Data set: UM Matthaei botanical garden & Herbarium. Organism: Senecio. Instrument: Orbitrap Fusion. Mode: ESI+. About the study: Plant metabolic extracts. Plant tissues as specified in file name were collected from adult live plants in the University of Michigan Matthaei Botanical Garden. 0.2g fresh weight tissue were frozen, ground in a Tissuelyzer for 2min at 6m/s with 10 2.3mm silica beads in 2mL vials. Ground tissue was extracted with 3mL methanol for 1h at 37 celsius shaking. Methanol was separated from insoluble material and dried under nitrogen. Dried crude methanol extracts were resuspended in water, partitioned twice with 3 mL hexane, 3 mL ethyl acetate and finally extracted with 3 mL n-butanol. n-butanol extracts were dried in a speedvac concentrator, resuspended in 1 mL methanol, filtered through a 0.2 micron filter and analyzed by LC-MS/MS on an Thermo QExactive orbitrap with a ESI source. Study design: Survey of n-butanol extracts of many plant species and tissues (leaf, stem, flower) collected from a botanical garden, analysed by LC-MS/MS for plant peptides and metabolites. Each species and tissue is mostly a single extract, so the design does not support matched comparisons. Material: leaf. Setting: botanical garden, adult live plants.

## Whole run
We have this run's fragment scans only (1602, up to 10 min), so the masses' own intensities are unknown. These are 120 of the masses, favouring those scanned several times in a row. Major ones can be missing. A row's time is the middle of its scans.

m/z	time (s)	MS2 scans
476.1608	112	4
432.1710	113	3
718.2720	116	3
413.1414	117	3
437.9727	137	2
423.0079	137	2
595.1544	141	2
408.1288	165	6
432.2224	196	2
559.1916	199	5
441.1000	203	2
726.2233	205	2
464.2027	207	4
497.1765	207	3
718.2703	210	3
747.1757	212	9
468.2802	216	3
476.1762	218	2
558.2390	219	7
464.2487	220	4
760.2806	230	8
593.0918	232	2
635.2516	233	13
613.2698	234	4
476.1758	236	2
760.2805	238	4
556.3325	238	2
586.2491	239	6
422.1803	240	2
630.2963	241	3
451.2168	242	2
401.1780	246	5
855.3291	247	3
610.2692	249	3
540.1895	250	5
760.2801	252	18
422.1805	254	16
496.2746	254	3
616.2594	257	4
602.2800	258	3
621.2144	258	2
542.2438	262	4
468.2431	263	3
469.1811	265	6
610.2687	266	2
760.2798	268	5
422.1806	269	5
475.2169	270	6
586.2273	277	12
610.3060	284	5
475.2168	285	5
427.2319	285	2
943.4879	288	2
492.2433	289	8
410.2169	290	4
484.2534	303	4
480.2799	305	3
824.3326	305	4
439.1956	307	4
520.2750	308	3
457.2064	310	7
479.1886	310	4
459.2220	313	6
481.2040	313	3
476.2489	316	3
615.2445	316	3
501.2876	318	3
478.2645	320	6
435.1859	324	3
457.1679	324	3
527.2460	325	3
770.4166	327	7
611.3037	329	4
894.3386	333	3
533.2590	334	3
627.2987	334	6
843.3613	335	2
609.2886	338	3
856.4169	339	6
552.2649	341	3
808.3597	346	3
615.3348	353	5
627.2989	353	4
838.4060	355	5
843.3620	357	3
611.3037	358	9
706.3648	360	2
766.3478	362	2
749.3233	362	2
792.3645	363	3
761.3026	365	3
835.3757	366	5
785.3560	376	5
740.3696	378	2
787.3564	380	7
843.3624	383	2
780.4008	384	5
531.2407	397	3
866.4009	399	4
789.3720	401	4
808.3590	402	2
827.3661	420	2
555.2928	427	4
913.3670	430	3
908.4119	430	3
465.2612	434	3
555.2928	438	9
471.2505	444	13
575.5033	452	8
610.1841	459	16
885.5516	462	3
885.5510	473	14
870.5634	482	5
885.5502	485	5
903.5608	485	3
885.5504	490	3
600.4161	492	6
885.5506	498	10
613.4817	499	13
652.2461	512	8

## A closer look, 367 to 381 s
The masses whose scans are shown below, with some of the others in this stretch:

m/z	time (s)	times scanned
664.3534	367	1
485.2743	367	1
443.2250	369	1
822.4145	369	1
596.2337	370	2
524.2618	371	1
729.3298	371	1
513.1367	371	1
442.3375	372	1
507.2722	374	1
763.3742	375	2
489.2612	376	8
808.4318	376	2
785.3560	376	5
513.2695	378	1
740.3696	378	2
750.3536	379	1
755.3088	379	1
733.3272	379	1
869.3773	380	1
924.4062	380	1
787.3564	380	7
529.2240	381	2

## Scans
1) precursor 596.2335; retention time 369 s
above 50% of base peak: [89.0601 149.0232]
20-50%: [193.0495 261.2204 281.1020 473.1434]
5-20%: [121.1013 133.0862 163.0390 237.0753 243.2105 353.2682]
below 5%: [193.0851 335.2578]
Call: Likely formula C28H34O13 ([M+NH4]+, ion C28H38NO13+). Confidence 0.95.
Assigned peaks: m/z 89.0601 C4H9O2+ | m/z 121.1013 C9H13+ | m/z 133.0862 C6H13O3+ | m/z 149.0232 C8H5O3+ | m/z 163.0390 C9H7O3+ | m/z 193.0495 C10H9O4+ | m/z 193.0851 C11H13O3+ | m/z 237.0753 C12H13O5+ | m/z 243.2105 C18H27+ | m/z 261.2204 C18H29O+ | m/z 281.1020 C14H17O6+
Possible structures for C28H34O13 [M+NH4]+ (probability): 27% O=C(OCCOCCO)c1ccccc1C(=O)OCCOCCOC(=O)c1ccccc1C(=O)OCCOCCO | 73% other

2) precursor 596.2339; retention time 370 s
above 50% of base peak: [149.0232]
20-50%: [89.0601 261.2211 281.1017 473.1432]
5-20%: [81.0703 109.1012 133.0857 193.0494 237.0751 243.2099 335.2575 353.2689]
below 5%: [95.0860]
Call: Likely formula C28H34O13 ([M+NH4]+, ion C28H38NO13+). Confidence 0.96.
Assigned peaks: m/z 81.0703 C6H9+ | m/z 89.0601 C4H9O2+ | m/z 95.0860 C7H11+ | m/z 109.1012 C8H13+ | m/z 133.0857 C6H13O3+ | m/z 149.0232 C8H5O3+ | m/z 193.0494 C10H9O4+ | m/z 237.0751 C12H13O5+ | m/z 243.2099 C18H27+ | m/z 261.2211 C18H29O+ | m/z 281.1017 C14H17O6+
Possible structures for C28H34O13 [M+NH4]+ (probability): 27% O=C(OCCOCCO)c1ccccc1C(=O)OCCOCCOC(=O)c1ccccc1C(=O)OCCOCCO | 73% other

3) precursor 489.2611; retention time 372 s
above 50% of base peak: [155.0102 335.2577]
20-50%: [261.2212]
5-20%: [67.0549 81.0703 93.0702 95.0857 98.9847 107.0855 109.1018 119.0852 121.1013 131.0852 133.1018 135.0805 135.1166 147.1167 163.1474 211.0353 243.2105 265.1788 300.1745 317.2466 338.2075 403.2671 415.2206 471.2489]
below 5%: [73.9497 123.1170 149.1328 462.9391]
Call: Ion formula probably C24H42O8P+. Confidence 0.79. Likely class: Glycerophospholipids.
Assigned peaks: m/z 67.0549 C5H7+ | m/z 81.0703 C6H9+ | m/z 93.0702 C7H9+ | m/z 95.0857 C7H11+ | m/z 98.9847 H4O4P+ | m/z 107.0855 C8H11+ | m/z 109.1018 C8H13+ | m/z 119.0852 C9H11+ | m/z 121.1013 C9H13+ | m/z 123.1170 C9H15+ | m/z 131.0852 C10H11+ | m/z 133.1018 C10H13+ | m/z 135.0805 C9H11O+ | m/z 135.1166 C10H15+ | m/z 147.1167 C11H15+ | m/z 149.1328 C11H17+ | m/z 155.0102 C3H8O5P+ | m/z 163.1474 C12H19+ | m/z 243.2105 C18H27+ | m/z 261.2212 C18H29O+ | m/z 265.1788 C16H25O3+ | m/z 317.2466 C21H33O2+ | m/z 335.2577 C21H35O3+ | m/z 471.2489 C24H40O7P+ loss of H2O

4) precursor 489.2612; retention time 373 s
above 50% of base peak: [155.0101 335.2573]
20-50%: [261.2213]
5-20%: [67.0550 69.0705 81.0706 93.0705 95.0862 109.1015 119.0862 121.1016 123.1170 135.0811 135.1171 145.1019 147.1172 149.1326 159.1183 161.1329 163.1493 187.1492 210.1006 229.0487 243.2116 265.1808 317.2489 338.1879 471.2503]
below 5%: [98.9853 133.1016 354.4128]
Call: Ion formula probably C24H42O8P+. Confidence 0.79. Likely class: Glycerophospholipids.
Assigned peaks: m/z 67.0550 C5H7+ | m/z 69.0705 C5H9+ | m/z 81.0706 C6H9+ | m/z 93.0705 C7H9+ | m/z 95.0862 C7H11+ | m/z 98.9853 H4O4P+ | m/z 109.1015 C8H13+ | m/z 119.0862 C9H11+ | m/z 121.1016 C9H13+ | m/z 123.1170 C9H15+ | m/z 133.1016 C10H13+ | m/z 135.0811 C9H11O+ | m/z 135.1171 C10H15+ | m/z 145.1019 C11H13+ | m/z 147.1172 C11H15+ | m/z 149.1326 C11H17+ | m/z 155.0101 C3H8O5P+ | m/z 161.1329 C12H17+ | m/z 187.1492 C14H19+ | m/z 229.0487 C13H9O4+ | m/z 243.2116 C18H27+ | m/z 261.2213 C18H29O+ | m/z 265.1808 C16H25O3+ | m/z 317.2489 C21H33O2+ | m/z 335.2573 C21H35O3+ | m/z 471.2503 C24H40O7P+ loss of H2O

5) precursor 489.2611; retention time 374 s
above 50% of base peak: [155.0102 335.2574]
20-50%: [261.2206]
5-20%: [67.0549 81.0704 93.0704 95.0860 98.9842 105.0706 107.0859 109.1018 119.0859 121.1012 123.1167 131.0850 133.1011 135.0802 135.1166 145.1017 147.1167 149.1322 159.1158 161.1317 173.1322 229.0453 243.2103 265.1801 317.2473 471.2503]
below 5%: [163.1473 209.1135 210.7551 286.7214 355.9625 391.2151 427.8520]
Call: Ion formula probably C24H42O8P+. Confidence 0.79. Likely class: Glycerophospholipids.
Assigned peaks: m/z 67.0549 C5H7+ | m/z 81.0704 C6H9+ | m/z 93.0704 C7H9+ | m/z 95.0860 C7H11+ | m/z 98.9842 H4O4P+ | m/z 105.0706 C8H9+ | m/z 107.0859 C8H11+ | m/z 109.1018 C8H13+ | m/z 119.0859 C9H11+ | m/z 121.1012 C9H13+ | m/z 123.1167 C9H15+ | m/z 131.0850 C10H11+ | m/z 133.1011 C10H13+ | m/z 135.0802 C9H11O+ | m/z 135.1166 C10H15+ | m/z 145.1017 C11H13+ | m/z 147.1167 C11H15+ | m/z 149.1322 C11H17+ | m/z 155.0102 C3H8O5P+ | m/z 161.1317 C12H17+ | m/z 163.1473 C12H19+ | m/z 173.1322 C13H17+ | m/z 243.2103 C18H27+ | m/z 261.2206 C18H29O+ | m/z 265.1801 C16H25O3+ | m/z 317.2473 C21H33O2+ | m/z 335.2574 C21H35O3+ | m/z 471.2503 C24H40O7P+ loss of H2O

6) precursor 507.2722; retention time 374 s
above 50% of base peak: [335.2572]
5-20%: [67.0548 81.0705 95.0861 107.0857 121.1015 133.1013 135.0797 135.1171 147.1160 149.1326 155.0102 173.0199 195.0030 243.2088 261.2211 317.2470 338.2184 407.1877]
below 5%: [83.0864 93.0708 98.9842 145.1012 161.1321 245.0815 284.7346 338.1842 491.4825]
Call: Likely the lipid LPG 18:3 (C24H43O9P, [M+H]+). Confidence 0.76.
Assigned peaks: m/z 67.0548 C5H7+ | m/z 81.0705 C6H9+ | m/z 83.0864 C6H11+ | m/z 93.0708 C7H9+ | m/z 95.0861 C7H11+ | m/z 98.9842 H4O4P+ | m/z 107.0857 C8H11+ | m/z 121.1015 C9H13+ | m/z 133.1013 C10H13+ | m/z 135.0797 C9H11O+ | m/z 135.1171 C10H15+ | m/z 145.1012 C11H13+ | m/z 147.1160 C11H15+ | m/z 149.1326 C11H17+ | m/z 155.0102 C3H8O5P+ | m/z 161.1321 C12H17+ | m/z 245.0815 C14H13O4+ | m/z 261.2211 C18H29O+ | m/z 317.2470 C21H33O2+ | m/z 335.2572 C21H35O3+

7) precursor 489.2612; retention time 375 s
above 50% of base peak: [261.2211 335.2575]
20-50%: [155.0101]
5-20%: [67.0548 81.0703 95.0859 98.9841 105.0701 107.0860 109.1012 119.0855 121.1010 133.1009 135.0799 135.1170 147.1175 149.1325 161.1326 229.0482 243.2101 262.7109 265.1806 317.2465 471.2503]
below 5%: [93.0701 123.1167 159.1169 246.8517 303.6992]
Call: Ion formula probably C24H42O8P+. Confidence 0.79. Likely class: Glycerophospholipids.
Assigned peaks: m/z 67.0548 C5H7+ | m/z 81.0703 C6H9+ | m/z 93.0701 C7H9+ | m/z 95.0859 C7H11+ | m/z 98.9841 H4O4P+ | m/z 105.0701 C8H9+ | m/z 107.0860 C8H11+ | m/z 109.1012 C8H13+ | m/z 119.0855 C9H11+ | m/z 121.1010 C9H13+ | m/z 123.1167 C9H15+ | m/z 133.1009 C10H13+ | m/z 135.0799 C9H11O+ | m/z 135.1170 C10H15+ | m/z 147.1175 C11H15+ | m/z 149.1325 C11H17+ | m/z 155.0101 C3H8O5P+ | m/z 159.1169 C12H15+ | m/z 161.1326 C12H17+ | m/z 229.0482 C6H14O7P+ | m/z 243.2101 C18H27+ | m/z 261.2211 C18H29O+ | m/z 265.1806 C16H25O3+ | m/z 317.2465 C21H33O2+ | m/z 335.2575 C21H35O3+ | m/z 471.2503 C24H40O7P+ loss of H2O

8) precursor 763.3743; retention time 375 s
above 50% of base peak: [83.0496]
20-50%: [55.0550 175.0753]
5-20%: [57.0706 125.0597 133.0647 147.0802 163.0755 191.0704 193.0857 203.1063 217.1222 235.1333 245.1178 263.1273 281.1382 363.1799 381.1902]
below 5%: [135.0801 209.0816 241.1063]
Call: By mass alone: 83.0496 C5H7O+, 57.0706 C4H9+, 55.0550 C4H7+.

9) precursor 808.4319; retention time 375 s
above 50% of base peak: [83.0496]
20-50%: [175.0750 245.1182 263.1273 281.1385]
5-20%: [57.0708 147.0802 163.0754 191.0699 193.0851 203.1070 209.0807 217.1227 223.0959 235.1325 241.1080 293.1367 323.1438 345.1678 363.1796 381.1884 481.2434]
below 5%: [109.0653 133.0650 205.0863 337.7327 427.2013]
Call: By mass alone: 83.0496 C5H7O+, 57.0708 C4H9+.

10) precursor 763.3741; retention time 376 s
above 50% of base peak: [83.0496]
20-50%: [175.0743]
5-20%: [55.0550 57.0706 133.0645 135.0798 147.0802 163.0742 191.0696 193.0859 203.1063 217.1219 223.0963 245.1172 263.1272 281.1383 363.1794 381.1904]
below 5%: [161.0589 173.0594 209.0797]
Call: By mass alone: 83.0496 C5H7O+, 57.0706 C4H9+, 55.0550 C4H7+.

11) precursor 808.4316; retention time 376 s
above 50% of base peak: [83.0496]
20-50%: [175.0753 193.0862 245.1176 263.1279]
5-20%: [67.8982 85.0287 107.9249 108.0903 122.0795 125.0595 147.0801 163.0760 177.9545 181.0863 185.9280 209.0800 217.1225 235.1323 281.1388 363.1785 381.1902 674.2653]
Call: By mass alone: 85.0287 C4H5O2+, 83.0496 C5H7O+.

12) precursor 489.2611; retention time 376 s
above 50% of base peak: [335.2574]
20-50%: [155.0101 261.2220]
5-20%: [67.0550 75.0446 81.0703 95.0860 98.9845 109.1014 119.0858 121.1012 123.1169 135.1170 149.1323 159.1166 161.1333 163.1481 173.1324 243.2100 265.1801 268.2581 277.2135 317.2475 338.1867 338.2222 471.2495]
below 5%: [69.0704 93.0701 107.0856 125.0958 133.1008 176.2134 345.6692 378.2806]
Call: Ion formula probably C24H42O8P+. Confidence 0.79. Likely class: Glycerophospholipids.
Assigned peaks: m/z 67.0550 C5H7+ | m/z 69.0704 C5H9+ | m/z 75.0446 C3H7O2+ | m/z 81.0703 C6H9+ | m/z 93.0701 C7H9+ | m/z 95.0860 C7H11+ | m/z 98.9845 H4O4P+ | m/z 107.0856 C8H11+ | m/z 109.1014 C8H13+ | m/z 119.0858 C9H11+ | m/z 121.1012 C9H13+ | m/z 123.1169 C9H15+ | m/z 125.0958 C8H13O+ | m/z 133.1008 C10H13+ | m/z 135.1170 C10H15+ | m/z 149.1323 C11H17+ | m/z 155.0101 C3H8O5P+ | m/z 159.1166 C12H15+ | m/z 161.1333 C12H17+ | m/z 163.1481 C12H19+ | m/z 173.1324 C13H17+ | m/z 243.2100 C18H27+ | m/z 261.2220 C18H29O+ | m/z 265.1801 C16H25O3+ | m/z 317.2475 C21H33O2+ | m/z 335.2574 C21H35O3+ | m/z 471.2495 C24H40O7P+ loss of H2O

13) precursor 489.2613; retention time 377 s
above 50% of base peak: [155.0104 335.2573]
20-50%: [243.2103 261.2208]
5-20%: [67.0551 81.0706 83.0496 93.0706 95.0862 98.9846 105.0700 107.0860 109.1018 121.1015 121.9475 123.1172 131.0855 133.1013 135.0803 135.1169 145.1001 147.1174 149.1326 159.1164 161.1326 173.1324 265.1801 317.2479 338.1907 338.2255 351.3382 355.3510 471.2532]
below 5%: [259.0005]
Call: Ion formula probably C24H42O8P+. Confidence 0.79. Likely class: Glycerophospholipids.
Assigned peaks: m/z 67.0551 C5H7+ | m/z 81.0706 C6H9+ | m/z 83.0496 C5H7O+ | m/z 93.0706 C7H9+ | m/z 95.0862 C7H11+ | m/z 98.9846 H4O4P+ | m/z 105.0700 C8H9+ | m/z 107.0860 C8H11+ | m/z 109.1018 C8H13+ | m/z 121.1015 C9H13+ | m/z 123.1172 C9H15+ | m/z 131.0855 C10H11+ | m/z 133.1013 C10H13+ | m/z 135.0803 C9H11O+ | m/z 135.1169 C10H15+ | m/z 147.1174 C11H15+ | m/z 149.1326 C11H17+ | m/z 155.0104 C3H8O5P+ | m/z 159.1164 C12H15+ | m/z 161.1326 C12H17+ | m/z 173.1324 C13H17+ | m/z 243.2103 C18H27+ | m/z 259.0005 C9H8O7P+ | m/z 261.2208 C18H29O+ | m/z 265.1801 C16H25O3+ | m/z 317.2479 C21H33O2+ | m/z 335.2573 C21H35O3+ | m/z 338.2255 C23H30O2+• | m/z 471.2532 C24H40O7P+ loss of H2O

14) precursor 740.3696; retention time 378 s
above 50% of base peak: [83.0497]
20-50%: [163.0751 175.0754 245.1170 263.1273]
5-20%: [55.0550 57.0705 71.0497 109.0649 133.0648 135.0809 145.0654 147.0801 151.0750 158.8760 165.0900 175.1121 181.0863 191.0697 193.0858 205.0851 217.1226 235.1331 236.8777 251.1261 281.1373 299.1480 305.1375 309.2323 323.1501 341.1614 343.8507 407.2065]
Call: Candidate ion formulas, none certain: C33H58NO17+ 0.76. The first would be C33H54O17 as [M+NH4]+. Assuming C33H58NO17+: assigned ions: 341.1614 C17H25O7+, 323.1501 C17H23O6+, 305.1375 C17H21O5+, 299.1480 C15H23O6+, 281.1373 C15H21O5+, 263.1273 C15H19O4+, 245.1170 C15H17O3+, 235.1331 C14H19O3+, 217.1226 C14H17O2+, 205.0851 C12H13O3+, 193.0858 C11H13O3+, 191.0697 C11H11O3+, 181.0863 C10H13O3+, 175.1121 C12H15O+, 175.0754 C11H11O2+, 163.0751 C10H11O2+, 151.0750 C9H11O2+, 147.0801 C10H11O+, 145.0654 C10H9O+, 135.0809 C9H11O+, 133.0648 C9H9O+, 109.0649 C7H9O+, 83.0497 C5H7O+, 71.0497 C4H7O+, 57.0705 C4H9+, 55.0550 C4H7+.

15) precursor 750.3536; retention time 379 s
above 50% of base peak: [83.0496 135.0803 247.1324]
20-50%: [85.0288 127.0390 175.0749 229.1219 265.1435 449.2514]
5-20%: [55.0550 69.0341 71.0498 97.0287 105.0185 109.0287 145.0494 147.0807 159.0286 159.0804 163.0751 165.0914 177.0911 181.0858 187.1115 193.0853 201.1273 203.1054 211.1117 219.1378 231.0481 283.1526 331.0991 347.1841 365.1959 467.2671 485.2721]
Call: Ion formula probably C34H56NO17+. Confidence 0.57.
Assigned peaks: m/z 55.0550 C4H7+ | m/z 69.0341 C4H5O+ | m/z 71.0498 C4H7O+ | m/z 83.0496 C5H7O+ | m/z 85.0288 C4H5O2+ | m/z 97.0287 C5H5O2+ | m/z 105.0185 C3H5O4+ | m/z 109.0287 C6H5O2+ | m/z 127.0390 C6H7O3+ | m/z 135.0803 C9H11O+ | m/z 145.0494 C6H9O4+ | m/z 147.0807 C10H11O+ | m/z 159.0286 C6H7O5+ | m/z 159.0804 C11H11O+ | m/z 163.0751 C10H11O2+ | m/z 165.0914 C10H13O2+ | m/z 175.0749 C11H11O2+ | m/z 177.0911 C11H13O2+ | m/z 181.0858 C10H13O3+ | m/z 187.1115 C13H15O+ | m/z 193.0853 C11H13O3+ | m/z 201.1273 C14H17O+ | m/z 211.1117 C15H15O+ | m/z 219.1378 C14H19O2+ | m/z 229.1219 C15H17O2+ | m/z 247.1324 C15H19O3+ | m/z 265.1435 C15H21O4+ | m/z 347.1841 C20H27O5+ | m/z 365.1959 C20H29O6+

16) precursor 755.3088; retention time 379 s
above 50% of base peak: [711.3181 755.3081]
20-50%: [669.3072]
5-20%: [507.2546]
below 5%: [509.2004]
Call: Precursor loses CO2 to 711.3181, C3H2O3 to 669.3072. Candidate ion formulas, none certain: C31H51N2O19+ 0.42; C29H56O20P+ 0.32; C34H52NaO17+ 0.23.

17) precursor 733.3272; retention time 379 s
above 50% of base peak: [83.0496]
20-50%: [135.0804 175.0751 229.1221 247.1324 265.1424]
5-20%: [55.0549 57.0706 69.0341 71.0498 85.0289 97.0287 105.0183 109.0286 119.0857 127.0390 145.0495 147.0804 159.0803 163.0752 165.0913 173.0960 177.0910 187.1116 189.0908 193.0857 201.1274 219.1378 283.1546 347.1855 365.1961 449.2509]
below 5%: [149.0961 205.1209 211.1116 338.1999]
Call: Ion formula probably C34H53O17+. Confidence 0.57.
Assigned peaks: m/z 55.0549 C4H7+ | m/z 57.0706 C4H9+ | m/z 69.0341 C4H5O+ | m/z 71.0498 C4H7O+ | m/z 83.0496 C5H7O+ | m/z 85.0289 C4H5O2+ | m/z 97.0287 C5H5O2+ | m/z 105.0183 C3H5O4+ | m/z 109.0286 C6H5O2+ | m/z 119.0857 C9H11+ | m/z 127.0390 C6H7O3+ | m/z 135.0804 C9H11O+ | m/z 145.0495 C6H9O4+ | m/z 147.0804 C10H11O+ | m/z 149.0961 C10H13O+ | m/z 159.0803 C11H11O+ | m/z 163.0752 C10H11O2+ | m/z 165.0913 C10H13O2+ | m/z 173.0960 C12H13O+ | m/z 175.0751 C11H11O2+ | m/z 177.0910 C11H13O2+ | m/z 187.1116 C13H15O+ | m/z 189.0908 C12H13O2+ | m/z 193.0857 C11H13O3+ | m/z 201.1274 C14H17O+ | m/z 211.1116 C15H15O+ | m/z 219.1378 C14H19O2+ | m/z 229.1221 C15H17O2+ | m/z 247.1324 C15H19O3+ | m/z 265.1424 C15H21O4+ | m/z 283.1546 C15H23O5+ | m/z 347.1855 C20H27O5+ | m/z 365.1961 C20H29O6+

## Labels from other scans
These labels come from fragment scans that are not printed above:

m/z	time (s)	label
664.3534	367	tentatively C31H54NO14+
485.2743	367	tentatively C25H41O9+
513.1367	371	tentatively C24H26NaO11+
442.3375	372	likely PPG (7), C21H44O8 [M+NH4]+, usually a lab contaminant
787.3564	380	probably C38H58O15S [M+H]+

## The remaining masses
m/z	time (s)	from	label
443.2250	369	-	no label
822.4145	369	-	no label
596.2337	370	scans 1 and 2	probably C28H34O13 [M+NH4]+
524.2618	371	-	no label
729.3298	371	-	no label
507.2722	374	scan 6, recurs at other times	likely LPG 18:3, C24H43O9P [M+H]+ (perhaps background, or a peak's tail)
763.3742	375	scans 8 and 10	no label
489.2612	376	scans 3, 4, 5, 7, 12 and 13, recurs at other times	tentatively C24H42O8P+ (perhaps background, or a peak's tail)
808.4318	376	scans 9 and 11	no label
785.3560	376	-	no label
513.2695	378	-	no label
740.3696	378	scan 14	no label
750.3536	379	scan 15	tentatively C34H56NO17+
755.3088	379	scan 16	no label
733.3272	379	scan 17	tentatively C34H53O17+
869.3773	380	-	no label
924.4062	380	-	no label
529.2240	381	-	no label